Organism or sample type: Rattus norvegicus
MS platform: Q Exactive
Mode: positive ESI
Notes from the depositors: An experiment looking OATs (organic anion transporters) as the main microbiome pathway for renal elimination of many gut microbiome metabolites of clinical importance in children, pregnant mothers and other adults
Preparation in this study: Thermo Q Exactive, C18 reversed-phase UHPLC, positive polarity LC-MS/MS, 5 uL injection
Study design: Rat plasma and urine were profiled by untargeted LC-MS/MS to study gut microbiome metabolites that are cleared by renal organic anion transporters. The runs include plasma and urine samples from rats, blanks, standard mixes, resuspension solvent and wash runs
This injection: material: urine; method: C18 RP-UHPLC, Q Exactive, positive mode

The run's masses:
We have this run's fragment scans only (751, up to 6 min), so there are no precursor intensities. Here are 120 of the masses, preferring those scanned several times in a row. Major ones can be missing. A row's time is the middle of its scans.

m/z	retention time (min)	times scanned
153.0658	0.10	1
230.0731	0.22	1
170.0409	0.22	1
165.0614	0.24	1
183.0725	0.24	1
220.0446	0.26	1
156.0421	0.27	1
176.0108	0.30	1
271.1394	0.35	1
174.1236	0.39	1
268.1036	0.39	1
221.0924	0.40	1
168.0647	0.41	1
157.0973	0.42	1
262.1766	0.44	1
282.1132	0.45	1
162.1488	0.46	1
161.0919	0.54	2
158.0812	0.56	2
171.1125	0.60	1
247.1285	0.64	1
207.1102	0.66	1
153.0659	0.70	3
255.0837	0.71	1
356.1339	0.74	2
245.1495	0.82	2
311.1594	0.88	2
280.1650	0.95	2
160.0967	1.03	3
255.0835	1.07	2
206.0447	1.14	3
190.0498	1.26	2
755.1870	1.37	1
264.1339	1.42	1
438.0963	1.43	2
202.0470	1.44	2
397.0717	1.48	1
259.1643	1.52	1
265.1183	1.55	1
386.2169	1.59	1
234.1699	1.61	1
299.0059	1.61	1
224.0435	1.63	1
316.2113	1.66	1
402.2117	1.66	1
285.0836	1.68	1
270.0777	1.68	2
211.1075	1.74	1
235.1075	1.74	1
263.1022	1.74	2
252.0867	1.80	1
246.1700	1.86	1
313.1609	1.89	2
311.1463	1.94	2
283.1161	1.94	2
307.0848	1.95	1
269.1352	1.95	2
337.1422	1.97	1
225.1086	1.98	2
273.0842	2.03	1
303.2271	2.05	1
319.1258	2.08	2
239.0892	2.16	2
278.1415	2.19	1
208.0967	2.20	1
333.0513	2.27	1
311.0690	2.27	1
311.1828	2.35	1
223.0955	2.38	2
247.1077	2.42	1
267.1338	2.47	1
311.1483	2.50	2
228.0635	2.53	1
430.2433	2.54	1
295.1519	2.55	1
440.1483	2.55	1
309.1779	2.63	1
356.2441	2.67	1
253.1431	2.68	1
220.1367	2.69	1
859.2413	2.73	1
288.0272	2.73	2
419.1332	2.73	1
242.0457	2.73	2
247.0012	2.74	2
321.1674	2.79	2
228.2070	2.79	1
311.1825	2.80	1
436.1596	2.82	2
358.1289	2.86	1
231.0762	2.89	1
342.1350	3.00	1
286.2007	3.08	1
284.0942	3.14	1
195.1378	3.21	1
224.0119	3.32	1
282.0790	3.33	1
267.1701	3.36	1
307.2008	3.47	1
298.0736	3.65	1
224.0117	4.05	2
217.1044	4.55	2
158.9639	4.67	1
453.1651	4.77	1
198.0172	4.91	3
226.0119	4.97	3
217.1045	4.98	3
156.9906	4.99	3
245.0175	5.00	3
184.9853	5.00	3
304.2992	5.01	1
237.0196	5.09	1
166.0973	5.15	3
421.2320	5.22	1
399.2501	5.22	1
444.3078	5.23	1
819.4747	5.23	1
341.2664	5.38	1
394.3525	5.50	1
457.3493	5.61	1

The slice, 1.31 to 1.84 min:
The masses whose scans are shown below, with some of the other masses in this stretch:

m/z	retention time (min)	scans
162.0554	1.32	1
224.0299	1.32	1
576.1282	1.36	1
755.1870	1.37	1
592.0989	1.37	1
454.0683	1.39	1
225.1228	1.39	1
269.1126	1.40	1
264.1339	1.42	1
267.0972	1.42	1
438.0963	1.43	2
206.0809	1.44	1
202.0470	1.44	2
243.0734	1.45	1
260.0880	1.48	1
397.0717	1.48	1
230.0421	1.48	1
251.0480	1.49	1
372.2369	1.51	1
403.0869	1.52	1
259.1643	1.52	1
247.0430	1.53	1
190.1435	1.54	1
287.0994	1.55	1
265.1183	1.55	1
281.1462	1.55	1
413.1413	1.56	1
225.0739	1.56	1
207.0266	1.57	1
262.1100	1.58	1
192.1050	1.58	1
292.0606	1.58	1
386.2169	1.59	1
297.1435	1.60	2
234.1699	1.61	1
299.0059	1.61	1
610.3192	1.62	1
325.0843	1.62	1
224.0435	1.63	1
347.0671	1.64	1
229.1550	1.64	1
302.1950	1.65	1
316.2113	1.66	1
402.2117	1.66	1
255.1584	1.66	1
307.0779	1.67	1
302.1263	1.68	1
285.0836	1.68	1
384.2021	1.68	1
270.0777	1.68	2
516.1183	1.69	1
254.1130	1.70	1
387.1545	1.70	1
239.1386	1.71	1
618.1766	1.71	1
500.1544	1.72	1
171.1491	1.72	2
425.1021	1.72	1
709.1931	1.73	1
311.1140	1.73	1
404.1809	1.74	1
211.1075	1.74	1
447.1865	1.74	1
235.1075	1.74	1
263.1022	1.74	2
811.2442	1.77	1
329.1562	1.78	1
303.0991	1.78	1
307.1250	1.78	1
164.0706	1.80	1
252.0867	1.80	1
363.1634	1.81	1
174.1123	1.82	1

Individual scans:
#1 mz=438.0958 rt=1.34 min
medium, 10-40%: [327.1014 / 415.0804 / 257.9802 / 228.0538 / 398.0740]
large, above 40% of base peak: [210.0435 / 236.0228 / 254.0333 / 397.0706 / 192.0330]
Ranked ion formulas (unconfirmed): C18H20N3O8S+ 0.46.

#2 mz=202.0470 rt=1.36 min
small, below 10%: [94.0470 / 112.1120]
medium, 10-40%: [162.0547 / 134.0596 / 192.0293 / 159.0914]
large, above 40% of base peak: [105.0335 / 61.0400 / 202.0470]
[M+Na]+ of C9H9NO3, probably Hippuric acid, O=C(O)CNC(=O)c1ccccc1. Likely class: Benzene and substituted derivatives. Another ion of the same compound would help confirm this.
Peaks:
- m/z 202.0470 C9H9NNaO3+ (precursor)
- m/z 162.0547 C9H8NO2+ (loss of HNaO)
- m/z 134.0596 C8H8NO+ (*CNC(=O)c1ccccc1)
- m/z 105.0335 C7H5O+ benzoyl

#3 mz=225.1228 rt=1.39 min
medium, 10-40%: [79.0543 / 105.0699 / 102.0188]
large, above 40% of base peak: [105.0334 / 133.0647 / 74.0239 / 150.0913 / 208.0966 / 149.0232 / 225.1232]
C11H17N2O3+; most likely C11H16N2O3 as [M+H]+. No structure assigned.
Peaks:
- m/z 225.1232 C11H17N2O3+ (precursor)
- m/z 208.0966 C11H14NO3+ (loss of NH3)
- m/z 150.0913 C9H12NO+ (loss of C2H5NO2)
- m/z 133.0647 C9H9O+ (loss of C2H8N2O2)
- m/z 105.0699 C8H9+ (loss of C3H8N2O3)
- m/z 105.0334 C7H5O+ (loss of C4H12N2O2)
- m/z 102.0188 C3H4NO3+ (loss of C8H13N)
- m/z 79.0543 C6H7+ (loss of C5H10N2O3)
- m/z 74.0239 C2H4NO2+ (loss of C9H13NO)

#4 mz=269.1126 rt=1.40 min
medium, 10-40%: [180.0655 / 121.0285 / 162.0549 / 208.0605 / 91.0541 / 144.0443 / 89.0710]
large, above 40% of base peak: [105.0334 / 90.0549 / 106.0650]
C12H17N2O5+; most likely C12H16N2O5 as [M+H]+. No structure assigned.
Peaks:
- m/z 208.0605 C10H10NO4+ (loss of C2H7NO)
- m/z 180.0655 C9H10NO3+ (loss of C3H7NO2)
- m/z 162.0549 C9H8NO2+ (loss of C3H9NO3)
- m/z 144.0443 C9H6NO+
- m/z 121.0285 C7H5O2+ (loss of C5H12N2O3)
- m/z 106.0650 C7H8N+ (loss of C5H9NO5)
- m/z 105.0334 C7H5O+ (loss of C5H12N2O4)
- m/z 91.0541 C7H7+ (loss of C5H10N2O5)
- m/z 90.0549 C3H8NO2+ (loss of C9H9NO3)
- m/z 89.0710 C3H9N2O+ (loss of C9H8O4)

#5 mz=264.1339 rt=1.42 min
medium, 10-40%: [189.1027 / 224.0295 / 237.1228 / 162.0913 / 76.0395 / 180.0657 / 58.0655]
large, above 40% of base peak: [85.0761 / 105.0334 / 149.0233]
Ion formula probably C13H18N3O3+.
Peaks:
- m/z 237.1228 C12H17N2O3+ (loss of HCN)
- m/z 189.1027 C11H13N2O+ (loss of C2H5NO2)
- m/z 180.0657 C9H10NO3+ (loss of C4H8N2)
- m/z 162.0913 C10H12NO+ (loss of C3H6N2O2)
- m/z 149.0233 C8H5O3+ (loss of C5H13N3)
- m/z 105.0334 C7H5O+ (loss of C6H13N3O2)
- m/z 85.0761 C4H9N2+ (loss of C9H9NO3)
- m/z 76.0395 C2H6NO2+ (loss of C11H12N2O)
- m/z 58.0655 C3H8N+

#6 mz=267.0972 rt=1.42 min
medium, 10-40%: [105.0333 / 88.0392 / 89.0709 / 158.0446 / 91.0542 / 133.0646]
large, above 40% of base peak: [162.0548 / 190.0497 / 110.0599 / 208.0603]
Level 3: C12H14N2O5 | [M+H]+ | CC(=O)NC(CC(=O)c1cccc(O)c1N)C(=O)O or isomer.
Peaks:
- m/z 208.0603 C10H10NO4+ (loss of C2H5NO)
- m/z 190.0497 C10H8NO3+ (loss of C2H7NO2)
- m/z 162.0548 C9H8NO2+ (loss of C3H7NO3)
- m/z 158.0446 C6H8NO4+ (loss of C6H7NO)
- m/z 110.0599 C6H8NO+ (loss of C6H7NO4)
- m/z 88.0392 C3H6NO2+ (loss of C9H9NO3)

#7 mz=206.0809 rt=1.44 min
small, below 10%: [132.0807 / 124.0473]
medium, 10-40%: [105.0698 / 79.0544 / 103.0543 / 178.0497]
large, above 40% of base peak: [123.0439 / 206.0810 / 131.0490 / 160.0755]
C11H12NO3+; most likely C11H11NO3 as [M+H]+. No structure assigned.
Peaks:
- m/z 206.0810 C11H12NO3+ (precursor)
- m/z 178.0497 C9H8NO3+ (loss of C2H4)
- m/z 160.0755 C10H10NO+ (loss of CH2O2)
- m/z 132.0807 C9H10N+ (loss of C2H2O3)
- m/z 131.0490 C9H7O+ (loss of C2H5NO2)
- m/z 123.0439 C7H7O2+ (loss of C4H5NO)
- m/z 105.0698 C8H9+ (loss of C3H3NO3)
- m/z 103.0543 C8H7+ (loss of C3H5NO3)
- m/z 79.0544 C6H7+ (loss of C5H5NO3)

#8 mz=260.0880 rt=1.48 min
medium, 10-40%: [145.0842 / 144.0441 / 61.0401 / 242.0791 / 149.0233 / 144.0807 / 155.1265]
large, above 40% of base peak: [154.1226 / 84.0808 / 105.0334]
Small ions: 144.0807 C10H10N+, 84.0808 C5H10N+. Ranked ion formulas (unconfirmed): C10H18N3OS2+ 0.36.

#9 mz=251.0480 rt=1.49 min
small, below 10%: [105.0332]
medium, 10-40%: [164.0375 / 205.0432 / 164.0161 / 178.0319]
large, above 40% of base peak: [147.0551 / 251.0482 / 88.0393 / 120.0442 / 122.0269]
C11H11N2O3S+; most likely C11H10N2O3S as [M+H]+. No structure assigned.
Structure candidates for C11H10N2O3S [M+H]+, most likely first:
- 26% O=C(O)C1CSC2(N1)C(=O)Nc1ccccc12
- 9% O=C(O)C1CSC2Nc3ccccc3C(=O)N21 (in silico)
- 65% not listed
Peaks:
- m/z 251.0482 C11H11N2O3S+ (precursor)
- m/z 205.0432 C10H9N2OS+ (loss of CH2O2)
- m/z 178.0319 C9H8NOS+ (loss of C2H3NO2)
- m/z 164.0161 C8H6NOS+ (loss of C3H5NO2)
- m/z 147.0551 C8H7N2O+ (loss of C3H4O2S)
- m/z 120.0442 C7H6NO+ (loss of C4H5NO2S)
- m/z 105.0332 C7H5O+ (loss of C4H6N2O2S)
- m/z 88.0393 C3H6NO2+ (loss of C8H5NOS)

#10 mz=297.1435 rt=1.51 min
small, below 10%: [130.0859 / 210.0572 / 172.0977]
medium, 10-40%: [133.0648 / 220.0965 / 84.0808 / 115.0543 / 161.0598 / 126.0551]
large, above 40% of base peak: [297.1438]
C14H21N2O5+; most likely C14H20N2O5 as [M+H]+. No structure assigned. Likely class: Carboxylic acids and derivatives. This scan alone may not settle the call.
Structure candidates, most likely first:
- 5% CC(=O)NC(CCCCn1ccc(=O)c(O)c1C)C(=O)O as [M+H]+ (in silico)
- 5% CC(=O)NC(CCCC[n+]1cc(O)cc(CO)c1)C(=O)O as [M]+
- 4% CC(=O)NC(CCCCn1cc(O)c(=O)cc1C)C(=O)O as [M+H]+ (in silico)
- 86% not listed
Peaks:
- m/z 297.1438 C14H21N2O5+ (precursor)
- m/z 220.0965 C12H14NO3+ (loss of C2H7NO2)
- m/z 161.0598 C10H9O2+ (loss of C4H12N2O3)
- m/z 133.0648 C9H9O+ (loss of C5H12N2O4)
- m/z 130.0859 C6H12NO2+ (loss of C8H9NO3)
- m/z 126.0551 C6H8NO2+ (loss of C8H13NO3)
- m/z 115.0543 C9H7+ (loss of C5H14N2O5)
- m/z 84.0808 C5H10N+

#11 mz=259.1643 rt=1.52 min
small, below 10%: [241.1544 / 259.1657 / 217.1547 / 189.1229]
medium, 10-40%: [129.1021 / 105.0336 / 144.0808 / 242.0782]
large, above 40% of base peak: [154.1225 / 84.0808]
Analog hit: Lys-C4:0 | CCCC(=O)NC(CCCCN)C(=O)O | [M+H]+ | delta +42.0106 | +C2H2O. Formula C12H22N2O4, [M+H]+. The scaffold is a hypothesis.
Peaks:
- m/z 259.1657 C12H23N2O4+ (precursor)
- m/z 241.1544 C12H21N2O3+ (loss of H2O)
- m/z 217.1547 C10H21N2O3+ (loss of C2H2O)
- m/z 189.1229 C8H17N2O3+ (loss of C4H6O)
- m/z 154.1225 C9H16NO+ (loss of C3H7NO3)
- m/z 144.0808 C10H10N+
- m/z 129.1021 C6H13N2O+ (loss of C6H10O3)
- m/z 84.0808 C5H10N+ (loss of C7H13NO4)

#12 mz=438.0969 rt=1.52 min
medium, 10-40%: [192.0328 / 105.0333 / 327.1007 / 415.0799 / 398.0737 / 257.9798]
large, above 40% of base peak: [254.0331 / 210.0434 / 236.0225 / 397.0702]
Ranked ion formulas (unconfirmed): C18H20N3O8S+ 0.43.

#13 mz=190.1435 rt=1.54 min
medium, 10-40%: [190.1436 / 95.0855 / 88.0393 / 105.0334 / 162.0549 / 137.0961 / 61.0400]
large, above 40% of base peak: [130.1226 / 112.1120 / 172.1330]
C9H20NO3+; most likely C9H19NO3 as [M+H]+. No structure assigned. Likely class: Carboxylic acids and derivatives.
Structure candidates for C9H19NO3 [M+H]+, most likely first:
- 13% CCCCCC(O)C(N)CC(=O)O (in silico)
- 87% not listed
Peaks:
- m/z 190.1436 C9H20NO3+ (precursor)
- m/z 172.1330 C9H18NO2+ (loss of H2O)
- m/z 137.0961 C9H13O+ (loss of 2 H2O + NH3)
- m/z 130.1226 C7H16NO+ (loss of C2H4O2)
- m/z 112.1120 C7H14N+ (loss of C2H6O3)
- m/z 95.0855 C7H11+
- m/z 88.0393 C3H6NO2+ (loss of C6H14O)

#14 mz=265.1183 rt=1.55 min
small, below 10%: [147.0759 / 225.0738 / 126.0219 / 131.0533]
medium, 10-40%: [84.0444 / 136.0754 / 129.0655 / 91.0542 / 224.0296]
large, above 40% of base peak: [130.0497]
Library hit: Phenylacetylglutamine; C13H16N2O4; [M+H]+; C(CC(N)=O)C(NC(=O)Cc1ccccc1)C(=O)O.
Peaks:
- m/z 147.0759 C5H11N2O3+ (*NC(CCC(N)=O)C(=O)O)
- m/z 136.0754 C8H10NO+ (*NC(=O)Cc1ccccc1)
- m/z 130.0497 C5H8NO3+ (*C(CCC(N)=O)C(=O)O)
- m/z 129.0655 C5H9N2O2+ (loss of C8H8O2)
- m/z 91.0542 C7H7+ benzyl/tropylium
- m/z 84.0444 C4H6NO+ (loss of C9H11NO3)

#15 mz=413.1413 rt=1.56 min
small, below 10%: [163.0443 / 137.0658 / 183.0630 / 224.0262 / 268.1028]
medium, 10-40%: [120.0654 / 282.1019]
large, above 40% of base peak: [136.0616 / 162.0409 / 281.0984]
N6-Threonylcarbamoyladenosine, C15H20N6O8, [M+H]+, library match (level 2). SMILES CC(O)C(NC(=O)Nc1ncnc2c1ncn2C1OC(CO)C(O)C1O)C(=O)O.
Peaks:
- m/z 162.0409 C6H4N5O+
- m/z 136.0616 C5H6N5+ protonated adenine
- m/z 120.0654 C4H10NO3+ (*NC(C(=O)O)C(C)O)

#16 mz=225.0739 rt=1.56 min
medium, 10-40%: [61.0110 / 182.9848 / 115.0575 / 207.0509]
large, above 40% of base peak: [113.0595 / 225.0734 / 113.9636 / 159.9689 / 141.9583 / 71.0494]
Small ions: 71.0494 C4H7O+.

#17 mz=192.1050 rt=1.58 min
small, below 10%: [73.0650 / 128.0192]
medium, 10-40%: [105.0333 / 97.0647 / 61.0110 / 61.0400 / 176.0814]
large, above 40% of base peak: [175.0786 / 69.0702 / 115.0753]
Composition C8H18NO2S+; not identified further.
Peaks:
- m/z 175.0786 C8H15O2S+ (loss of NH3)
- m/z 115.0753 C6H11O2+ (loss of C2H7NS)
- m/z 97.0647 C6H9O+
- m/z 73.0650 C4H9O+ (loss of C4H9NOS)
- m/z 69.0702 C5H9+ (loss of C3H9NO2S)
- m/z 61.0110 C2H5S+ (loss of C6H13NO2)

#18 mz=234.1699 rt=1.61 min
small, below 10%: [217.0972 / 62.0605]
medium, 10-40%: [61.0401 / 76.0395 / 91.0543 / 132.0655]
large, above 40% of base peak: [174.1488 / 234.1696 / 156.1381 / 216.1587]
C11H24NO4+; most likely C11H23NO4 as [M+H]+. No structure assigned.
Structure candidates for C11H23NO4 [M+H]+, most likely first:
- 10% CCCCCC(O)C(CC(=O)O)NCCO (in silico)
- 90% not listed
Peaks:
- m/z 234.1696 C11H24NO4+ (precursor)
- m/z 216.1587 C11H22NO3+ (loss of H2O)
- m/z 174.1488 C9H20NO2+ (loss of C2H4O2)
- m/z 156.1381 C9H18NO+ (loss of C2H6O3)
- m/z 132.0655 C5H10NO3+ (loss of C6H14O)
- m/z 91.0543 C7H7+
- m/z 76.0395 C2H6NO2+ (loss of C9H18O2)
- m/z 62.0605 C2H8NO+ (loss of C9H16O3)

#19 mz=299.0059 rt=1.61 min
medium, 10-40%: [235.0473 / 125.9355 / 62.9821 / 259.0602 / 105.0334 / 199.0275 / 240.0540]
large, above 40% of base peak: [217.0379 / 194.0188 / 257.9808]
Unassigned.

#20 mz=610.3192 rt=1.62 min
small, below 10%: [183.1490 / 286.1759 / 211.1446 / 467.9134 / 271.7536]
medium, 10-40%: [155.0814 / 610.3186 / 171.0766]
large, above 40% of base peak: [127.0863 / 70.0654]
C27H44N7O9+; most likely C27H43N7O9 as [M+H]+. No structure assigned.
Structure candidates for C27H43N7O9 [M+H]+, most likely first:
- 18% CC(C)CC(NC(=O)C1CCCN1C(=O)CNC(=O)C1CC(O)CN1C(=O)C1CCCN1C(=O)CN)C(=O)NCC(=O)O (in silico)
- 82% not listed
Peaks:
- m/z 610.3186 C27H44N7O9+ (precursor)
- m/z 211.1446 C11H19N2O2+
- m/z 183.1490 C10H19N2O+
- m/z 171.0766 C7H11N2O3+
- m/z 155.0814 C7H11N2O2+
- m/z 127.0863 C6H11N2O+
- m/z 70.0654 C4H8N+

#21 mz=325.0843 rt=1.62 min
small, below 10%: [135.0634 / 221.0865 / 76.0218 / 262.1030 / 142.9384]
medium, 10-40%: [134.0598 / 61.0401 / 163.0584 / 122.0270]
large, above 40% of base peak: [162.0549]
C14H17N2O5S+; most likely C14H16N2O5S as [M+H]+. No structure assigned.
Peaks:
- m/z 162.0549 C9H8NO2+ (loss of C5H9NO3S)
- m/z 134.0598 C8H8NO+ (loss of C6H9NO4S)
- m/z 122.0270 C3H8NO2S+

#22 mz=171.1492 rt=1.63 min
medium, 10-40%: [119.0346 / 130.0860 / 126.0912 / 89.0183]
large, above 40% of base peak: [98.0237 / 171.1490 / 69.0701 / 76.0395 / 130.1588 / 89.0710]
Ion formula probably C9H19N2O+. This scan alone may not settle the call. Some main peaks are unassigned, so the spectrum may be mixed.

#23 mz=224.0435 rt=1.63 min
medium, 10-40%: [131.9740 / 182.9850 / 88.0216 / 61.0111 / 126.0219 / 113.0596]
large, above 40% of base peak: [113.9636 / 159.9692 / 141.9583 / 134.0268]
No annotation.

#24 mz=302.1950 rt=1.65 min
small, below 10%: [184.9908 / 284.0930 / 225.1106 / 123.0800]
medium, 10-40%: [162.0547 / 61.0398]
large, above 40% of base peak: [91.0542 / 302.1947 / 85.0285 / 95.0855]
Tentatively the lipid CAR 8:1;O (C15H27NO5, [M+H]+). This scan alone may not settle the call.
Peaks:
- m/z 302.1947 C15H28NO5+ (precursor)
- m/z 162.0547 C9H8NO2+
- m/z 123.0800 C8H11O+ (loss of C7H17NO4)
- m/z 95.0855 C7H11+
- m/z 91.0542 C7H7+
- m/z 85.0285 C4H5O2+

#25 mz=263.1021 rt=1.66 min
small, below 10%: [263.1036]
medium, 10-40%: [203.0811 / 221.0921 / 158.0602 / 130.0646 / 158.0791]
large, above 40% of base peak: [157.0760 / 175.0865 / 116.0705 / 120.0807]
C13H15N2O4+; most likely C13H14N2O4 as [M+H]+. No structure assigned. Likely class: Indoles and derivatives.
Structure candidates for C13H14N2O4 [M+H]+, most likely first:
- 40% CC(=O)N1C(C(=O)O)CC2(O)c3ccccc3NC12
- 16% 2-acetamido-3-(2-oxo-1,3-dihydroindol-3-yl)propanoic acid, CC(=O)NC(CC1C(=O)Nc2ccccc21)C(=O)O
- 44% not listed
Peaks:
- m/z 263.1036 C13H15N2O4+ (precursor)
- m/z 221.0921 C11H13N2O3+ (loss of C2H2O)
- m/z 203.0811 C11H11N2O2+ (loss of C2H4O2)
- m/z 175.0865 C10H11N2O+ (loss of C3H4O3)
- m/z 158.0602 C10H8NO+ (loss of C3H7NO3)
- m/z 157.0760 C10H9N2+ (loss of C3H6O4)
- m/z 130.0646 C9H8N+ (loss of C4H7NO4)
- m/z 120.0807 C8H10N+ (loss of C5H5NO4)
- m/z 116.0705 C5H10NO2+ (loss of C8H5NO2)

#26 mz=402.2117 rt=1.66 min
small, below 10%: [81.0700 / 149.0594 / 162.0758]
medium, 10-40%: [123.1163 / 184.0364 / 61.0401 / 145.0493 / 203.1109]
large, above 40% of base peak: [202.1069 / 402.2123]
C19H32NO8+; most likely C19H31NO8 as [M+H]+. No structure assigned. Likely class: Carboxylic acids and derivatives.
Structure candidates for C19H31NO8 [M+H]+, most likely first:
- 22% CC1(C)CC(OC(=O)CCC(=O)O)CC(C)(C)N1CCOC(=O)CCC(=O)O (in silico)
- 78% not listed
Peaks:
- m/z 402.2123 C19H32NO8+ (precursor)
- m/z 202.1069 C9H16NO4+
- m/z 184.0364 C8H8O5+•
- m/z 162.0758 C6H12NO4+
- m/z 149.0594 C9H9O2+
- m/z 145.0493 C6H9O4+
- m/z 123.1163 C9H15+
- m/z 81.0700 C6H9+

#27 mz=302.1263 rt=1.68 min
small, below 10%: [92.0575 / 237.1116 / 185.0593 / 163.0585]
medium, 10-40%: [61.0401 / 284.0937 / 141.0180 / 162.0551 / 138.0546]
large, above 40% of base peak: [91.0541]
Small ions: 91.0541 C7H7+. Ranked ion formulas (unconfirmed): C12H21N3O4P+ 0.20.

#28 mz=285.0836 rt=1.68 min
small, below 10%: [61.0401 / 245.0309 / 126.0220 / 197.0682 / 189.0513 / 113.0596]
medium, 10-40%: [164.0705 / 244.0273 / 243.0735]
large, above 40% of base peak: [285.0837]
Comes out with scan 25, and the two masses fit one molecule, C13H14N2O4, as [M+H]+ there and [M+Na]+ here. The ion is then C13H14N2NaO4+.
Peaks:
- m/z 285.0837 C13H14N2NaO4+ (precursor)
- m/z 243.0735 C11H12N2NaO3+ (loss of C2H2O)
- m/z 197.0682 C10H10N2NaO+ (loss of C3H4O3)
- m/z 189.0513 C9H10NaO3+ (loss of C4H4N2O)
- m/z 164.0705 C9H10NO2+ (loss of C4H4NNaO2)
- m/z 113.0596 C6H9O2+ (loss of C7H5N2NaO2)

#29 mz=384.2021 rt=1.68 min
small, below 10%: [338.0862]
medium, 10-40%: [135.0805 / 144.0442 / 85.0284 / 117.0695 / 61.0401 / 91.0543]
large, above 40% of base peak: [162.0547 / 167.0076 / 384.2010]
Composition C19H30NO7+; not identified further. Another ion of the same compound would help confirm this.
Peaks:
- m/z 384.2010 C19H30NO7+ (precursor)
- m/z 162.0547 C9H8NO2+
- m/z 144.0442 C9H6NO+
- m/z 135.0805 C9H11O+
- m/z 117.0695 C9H9+
- m/z 91.0543 C7H7+
- m/z 85.0284 C4H5O2+

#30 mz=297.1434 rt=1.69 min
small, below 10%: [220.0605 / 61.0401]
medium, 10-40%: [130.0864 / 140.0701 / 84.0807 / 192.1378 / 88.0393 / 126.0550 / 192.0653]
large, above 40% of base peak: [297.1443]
C14H21N2O5+; most likely C14H20N2O5 as [M+H]+. No structure assigned. Likely class: Carboxylic acids and derivatives. This scan alone may not settle the call.
Structure candidates, most likely first:
- 5% CC(=O)NC(CCCCn1ccc(=O)c(O)c1C)C(=O)O as [M+H]+ (in silico)
- 5% CC(=O)NC(CCCC[n+]1cc(O)cc(CO)c1)C(=O)O as [M]+
- 4% CC(=O)NC(CCCCn1cc(O)c(=O)cc1C)C(=O)O as [M+H]+ (in silico)
- 86% not listed
Peaks:
- m/z 297.1443 C14H21N2O5+ (precursor)
- m/z 220.0605 C11H10NO4+
- m/z 192.1378 C12H18NO+ (loss of C2H3NO4)
- m/z 192.0653 C10H10NO3+ (loss of C4H11NO2)
- m/z 140.0701 C7H10NO2+ (loss of C7H11NO3)
- m/z 130.0864 C6H12NO2+ (loss of C8H9NO3)
- m/z 126.0550 C6H8NO2+ (loss of C8H13NO3)
- m/z 88.0393 C3H6NO2+
- m/z 84.0807 C5H10N+

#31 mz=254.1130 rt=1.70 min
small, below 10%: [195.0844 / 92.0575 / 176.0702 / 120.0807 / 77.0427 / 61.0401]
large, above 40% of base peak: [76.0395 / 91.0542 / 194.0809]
Precursor ion composition C11H16N3O4+; no structure assigned.
Peaks:
- m/z 194.0809 C10H12NO3+ (loss of CH4N2O)
- m/z 91.0542 C7H7+ (loss of C4H9N3O4)
- m/z 76.0395 C2H6NO2+ (loss of C9H10N2O2)

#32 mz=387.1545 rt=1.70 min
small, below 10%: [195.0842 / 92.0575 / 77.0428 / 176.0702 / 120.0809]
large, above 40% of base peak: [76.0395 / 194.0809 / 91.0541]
Composition C20H23N2O6+; not identified further. Likely class: Carboxylic acids and derivatives.
Peaks:
- m/z 194.0809 C10H12NO3+ (loss of C10H11NO3)
- m/z 91.0541 C7H7+
- m/z 76.0395 C2H6NO2+

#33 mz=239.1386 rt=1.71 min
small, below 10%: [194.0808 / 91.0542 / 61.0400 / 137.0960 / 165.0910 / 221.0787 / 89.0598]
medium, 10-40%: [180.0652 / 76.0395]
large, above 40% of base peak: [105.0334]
C12H19N2O3+; most likely C12H15NO3 as [M+NH4]+. No structure assigned.
Peaks:
- m/z 194.0808 C10H12NO3+ (loss of C2H7N)
- m/z 180.0652 C9H10NO3+ (loss of C3H9N)
- m/z 105.0334 C7H5O+ (loss of C5H14N2O2)
- m/z 91.0542 C7H7+ (loss of C5H12N2O3)
- m/z 76.0395 C2H6NO2+ (loss of C10H13NO)

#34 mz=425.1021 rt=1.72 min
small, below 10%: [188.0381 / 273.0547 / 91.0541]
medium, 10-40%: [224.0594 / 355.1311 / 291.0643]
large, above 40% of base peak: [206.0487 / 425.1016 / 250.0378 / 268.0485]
Small ions: 91.0541 C7H7+. Ranked ion formulas (unconfirmed): C18H21N2O8S+ 0.30.

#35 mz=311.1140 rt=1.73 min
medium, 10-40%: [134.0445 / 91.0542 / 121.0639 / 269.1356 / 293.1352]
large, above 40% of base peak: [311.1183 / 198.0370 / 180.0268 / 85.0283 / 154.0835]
Small ions: 91.0542 C7H7+, 85.0283 C4H5O2+.

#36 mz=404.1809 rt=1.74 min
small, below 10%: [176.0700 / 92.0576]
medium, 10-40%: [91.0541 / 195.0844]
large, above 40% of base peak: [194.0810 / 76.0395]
[2M+NH4]+ of C10H11NO3, probably Phenylacetylglycine, O=C(O)CNC(=O)Cc1ccccc1. Likely class: Carboxylic acids and derivatives. Another ion of the same compound would help confirm this.
Peaks:
- m/z 194.0810 C10H12NO3+
- m/z 91.0541 C7H7+ benzyl/tropylium
- m/z 76.0395 C2H6NO2+

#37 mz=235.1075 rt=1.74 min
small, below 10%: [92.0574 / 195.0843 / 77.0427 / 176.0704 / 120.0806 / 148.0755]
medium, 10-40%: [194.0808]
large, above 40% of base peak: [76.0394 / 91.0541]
Composition C12H15N2O3+; not identified further. Likely class: Carboxylic acids and derivatives.
Peaks:
- m/z 194.0808 C10H12NO3+ (loss of C2H3N)
- m/z 91.0541 C7H7+ (loss of C5H8N2O3)
- m/z 76.0394 C2H6NO2+ (loss of C10H9NO)

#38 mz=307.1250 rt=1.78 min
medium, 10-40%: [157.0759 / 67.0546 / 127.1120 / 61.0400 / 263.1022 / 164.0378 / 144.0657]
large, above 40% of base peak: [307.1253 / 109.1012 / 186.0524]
Small ions: 157.0759 C10H9N2+, 144.0657 C6H10NO3+, 127.1120 C8H15O+, 109.1012 C8H13+, 67.0546 C5H7+.

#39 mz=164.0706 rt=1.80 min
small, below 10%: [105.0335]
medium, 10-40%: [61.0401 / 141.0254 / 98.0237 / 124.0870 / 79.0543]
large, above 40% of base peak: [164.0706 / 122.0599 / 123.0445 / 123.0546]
Composition C9H10NO2+; not identified further.

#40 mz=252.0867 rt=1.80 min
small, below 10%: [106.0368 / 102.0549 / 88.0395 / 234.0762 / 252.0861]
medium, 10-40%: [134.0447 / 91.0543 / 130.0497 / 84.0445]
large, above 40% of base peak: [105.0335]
Neutral formula C12H13NO5 ([M+H]+); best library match 2-(phenylcarbonylamino)pentanedioic acid, SMILES O=C(O)CCC(NC(=O)c1ccccc1)C(=O)O.
Peaks:
- m/z 252.0861 C12H14NO5+ (precursor)
- m/z 234.0762 C12H12NO4+ (loss of H2O)
- m/z 130.0497 C5H8NO3+ (loss of C7H6O2)
- m/z 105.0335 C7H5O+ benzoyl
- m/z 102.0549 C4H8NO2+ (loss of C8H6O3)
- m/z 84.0445 C4H6NO+ (loss of C8H8O4)

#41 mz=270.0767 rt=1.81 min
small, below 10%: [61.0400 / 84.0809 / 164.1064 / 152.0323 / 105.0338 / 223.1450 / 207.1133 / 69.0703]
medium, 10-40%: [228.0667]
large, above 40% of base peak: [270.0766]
C10H17NNaO4S+; most likely C10H17NO4S as [M+Na]+. No structure assigned. Another ion of the same compound would help confirm this.
Peaks:
- m/z 270.0766 C10H17NNaO4S+ (precursor)
- m/z 228.0667 C8H15NNaO3S+ (loss of C2H2O)
- m/z 164.1064 C10H14NO+
- m/z 152.0323 C5H7NNaO3+ (loss of C5H10OS)
- m/z 105.0338 C7H5O+
- m/z 84.0809 C5H10N+ (loss of C5H7NaO4S)
- m/z 69.0703 C5H9+

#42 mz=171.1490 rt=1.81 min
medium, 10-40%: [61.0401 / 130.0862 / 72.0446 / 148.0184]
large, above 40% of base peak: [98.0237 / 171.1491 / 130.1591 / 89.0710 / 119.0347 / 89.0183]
Ion formula probably C9H19N2O+. This scan alone may not settle the call. Some main peaks are unassigned, so the spectrum may be mixed.

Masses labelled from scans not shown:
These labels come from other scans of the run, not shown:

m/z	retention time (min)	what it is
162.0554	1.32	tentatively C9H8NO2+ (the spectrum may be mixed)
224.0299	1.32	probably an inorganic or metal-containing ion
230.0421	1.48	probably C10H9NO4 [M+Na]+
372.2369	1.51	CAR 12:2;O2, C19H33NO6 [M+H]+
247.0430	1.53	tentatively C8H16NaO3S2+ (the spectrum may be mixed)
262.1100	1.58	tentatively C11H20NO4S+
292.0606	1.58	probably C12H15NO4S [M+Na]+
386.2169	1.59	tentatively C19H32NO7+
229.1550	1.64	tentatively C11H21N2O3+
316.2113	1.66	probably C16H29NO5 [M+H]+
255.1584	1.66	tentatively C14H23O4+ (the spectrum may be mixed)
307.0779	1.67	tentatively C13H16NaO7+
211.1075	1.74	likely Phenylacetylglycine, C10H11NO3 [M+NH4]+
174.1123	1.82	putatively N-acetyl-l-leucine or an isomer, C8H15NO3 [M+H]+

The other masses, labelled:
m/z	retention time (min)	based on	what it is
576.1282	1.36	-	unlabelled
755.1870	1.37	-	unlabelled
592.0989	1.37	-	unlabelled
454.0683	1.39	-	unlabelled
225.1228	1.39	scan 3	probably C11H16N2O3 [M+H]+
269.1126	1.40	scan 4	probably C12H16N2O5 [M+H]+
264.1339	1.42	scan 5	tentatively C13H18N3O3+
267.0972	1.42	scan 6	tentatively CC(=O)NC(CC(=O)c1cccc(O)c1N)C(=O)O or an isomer, C12H14N2O5 [M+H]+
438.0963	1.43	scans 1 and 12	unlabelled
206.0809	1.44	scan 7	probably C11H11NO3 [M+H]+
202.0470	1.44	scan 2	likely Hippuric acid, C9H9NO3 [M+Na]+
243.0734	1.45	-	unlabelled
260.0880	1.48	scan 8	unlabelled
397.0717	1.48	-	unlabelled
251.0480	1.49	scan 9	probably C11H10N2O3S [M+H]+
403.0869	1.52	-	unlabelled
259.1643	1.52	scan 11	probably C12H22N2O4 [M+H]+
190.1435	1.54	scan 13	probably C9H19NO3 [M+H]+
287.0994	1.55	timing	probably [M+Na]+ of the molecule that gives 265.1183 (putatively Phenylacetylglutamine)
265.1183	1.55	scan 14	putatively Phenylacetylglutamine, C13H16N2O4 [M+H]+
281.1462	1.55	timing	probably [M+Na]+ of the molecule that gives 259.1643 (C12H22N2O4)
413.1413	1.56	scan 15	putatively N6-Threonylcarbamoyladenosine, C15H20N6O8 [M+H]+
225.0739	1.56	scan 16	unlabelled
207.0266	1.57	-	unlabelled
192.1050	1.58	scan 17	C8H18NO2S+
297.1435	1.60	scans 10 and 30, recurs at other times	probably C14H20N2O5 [M+H]+ (perhaps background, or a peak's tail)
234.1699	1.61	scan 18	probably C11H23NO4 [M+H]+
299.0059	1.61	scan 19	unlabelled
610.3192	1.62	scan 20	probably C27H43N7O9 [M+H]+
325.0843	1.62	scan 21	probably C14H16N2O5S [M+H]+
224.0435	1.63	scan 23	unlabelled
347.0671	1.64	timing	probably [M+Na]+ of the molecule that gives 325.0843 (C14H16N2O5S)
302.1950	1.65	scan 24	tentatively CAR 8:1;O, C15H27NO5 [M+H]+
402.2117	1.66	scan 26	probably C19H31NO8 [M+H]+
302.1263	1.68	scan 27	unlabelled
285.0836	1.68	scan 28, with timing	probably [M+Na]+ of the molecule that gives 263.1022 (C13H14N2O4)
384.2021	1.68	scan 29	probably C19H30NO7+
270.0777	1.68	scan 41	probably C10H17NO4S [M+Na]+
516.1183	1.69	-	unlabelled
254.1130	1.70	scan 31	C11H16N3O4+
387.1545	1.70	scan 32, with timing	probably [2M+H]+ of the molecule that gives 211.1075 (likely Phenylacetylglycine)
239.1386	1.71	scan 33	probably C12H15NO3 [M+NH4]+
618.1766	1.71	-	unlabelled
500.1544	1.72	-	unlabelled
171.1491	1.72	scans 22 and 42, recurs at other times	tentatively C9H19N2O+ (the spectrum may be mixed) (perhaps background, or a peak's tail)
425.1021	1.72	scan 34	unlabelled
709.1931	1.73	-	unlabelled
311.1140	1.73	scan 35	unlabelled
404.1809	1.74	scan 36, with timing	probably [2M+NH4]+ of the molecule that gives 211.1075 (likely Phenylacetylglycine)
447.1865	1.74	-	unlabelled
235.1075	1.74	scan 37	C12H15N2O3+
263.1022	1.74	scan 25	probably C13H14N2O4 [M+H]+
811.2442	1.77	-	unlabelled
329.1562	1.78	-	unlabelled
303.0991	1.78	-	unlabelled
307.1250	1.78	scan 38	unlabelled
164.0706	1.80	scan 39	probably C9H10NO2+
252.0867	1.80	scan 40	putatively 2-(phenylcarbonylamino)pentanedioic acid, C12H13NO5 [M+H]+
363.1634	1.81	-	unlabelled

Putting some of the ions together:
- At 1.52 min, 2 masses probably come from one molecule, C12H22N2O4: 259.1643 [M+H]+ and 281.1462 [M+Na]+.
- At 1.55 min, 2 masses probably come from one molecule, putatively Phenylacetylglutamine (C13H16N2O4): 265.1183 [M+H]+ and 287.0994 [M+Na]+.
- At 1.62 min, 2 masses probably come from one molecule, C14H16N2O5S: 325.0843 [M+H]+ and 347.0671 [M+Na]+.
- At 1.74 min, 3 masses probably come from one molecule, likely Phenylacetylglycine (C10H11NO3): 211.1075 [M+NH4]+, 387.1545 [2M+H]+ and 404.1809 [2M+NH4]+.
- At 1.74 min, 2 masses probably come from one molecule, C13H14N2O4: 263.1022 [M+H]+ and 285.0836 [M+Na]+.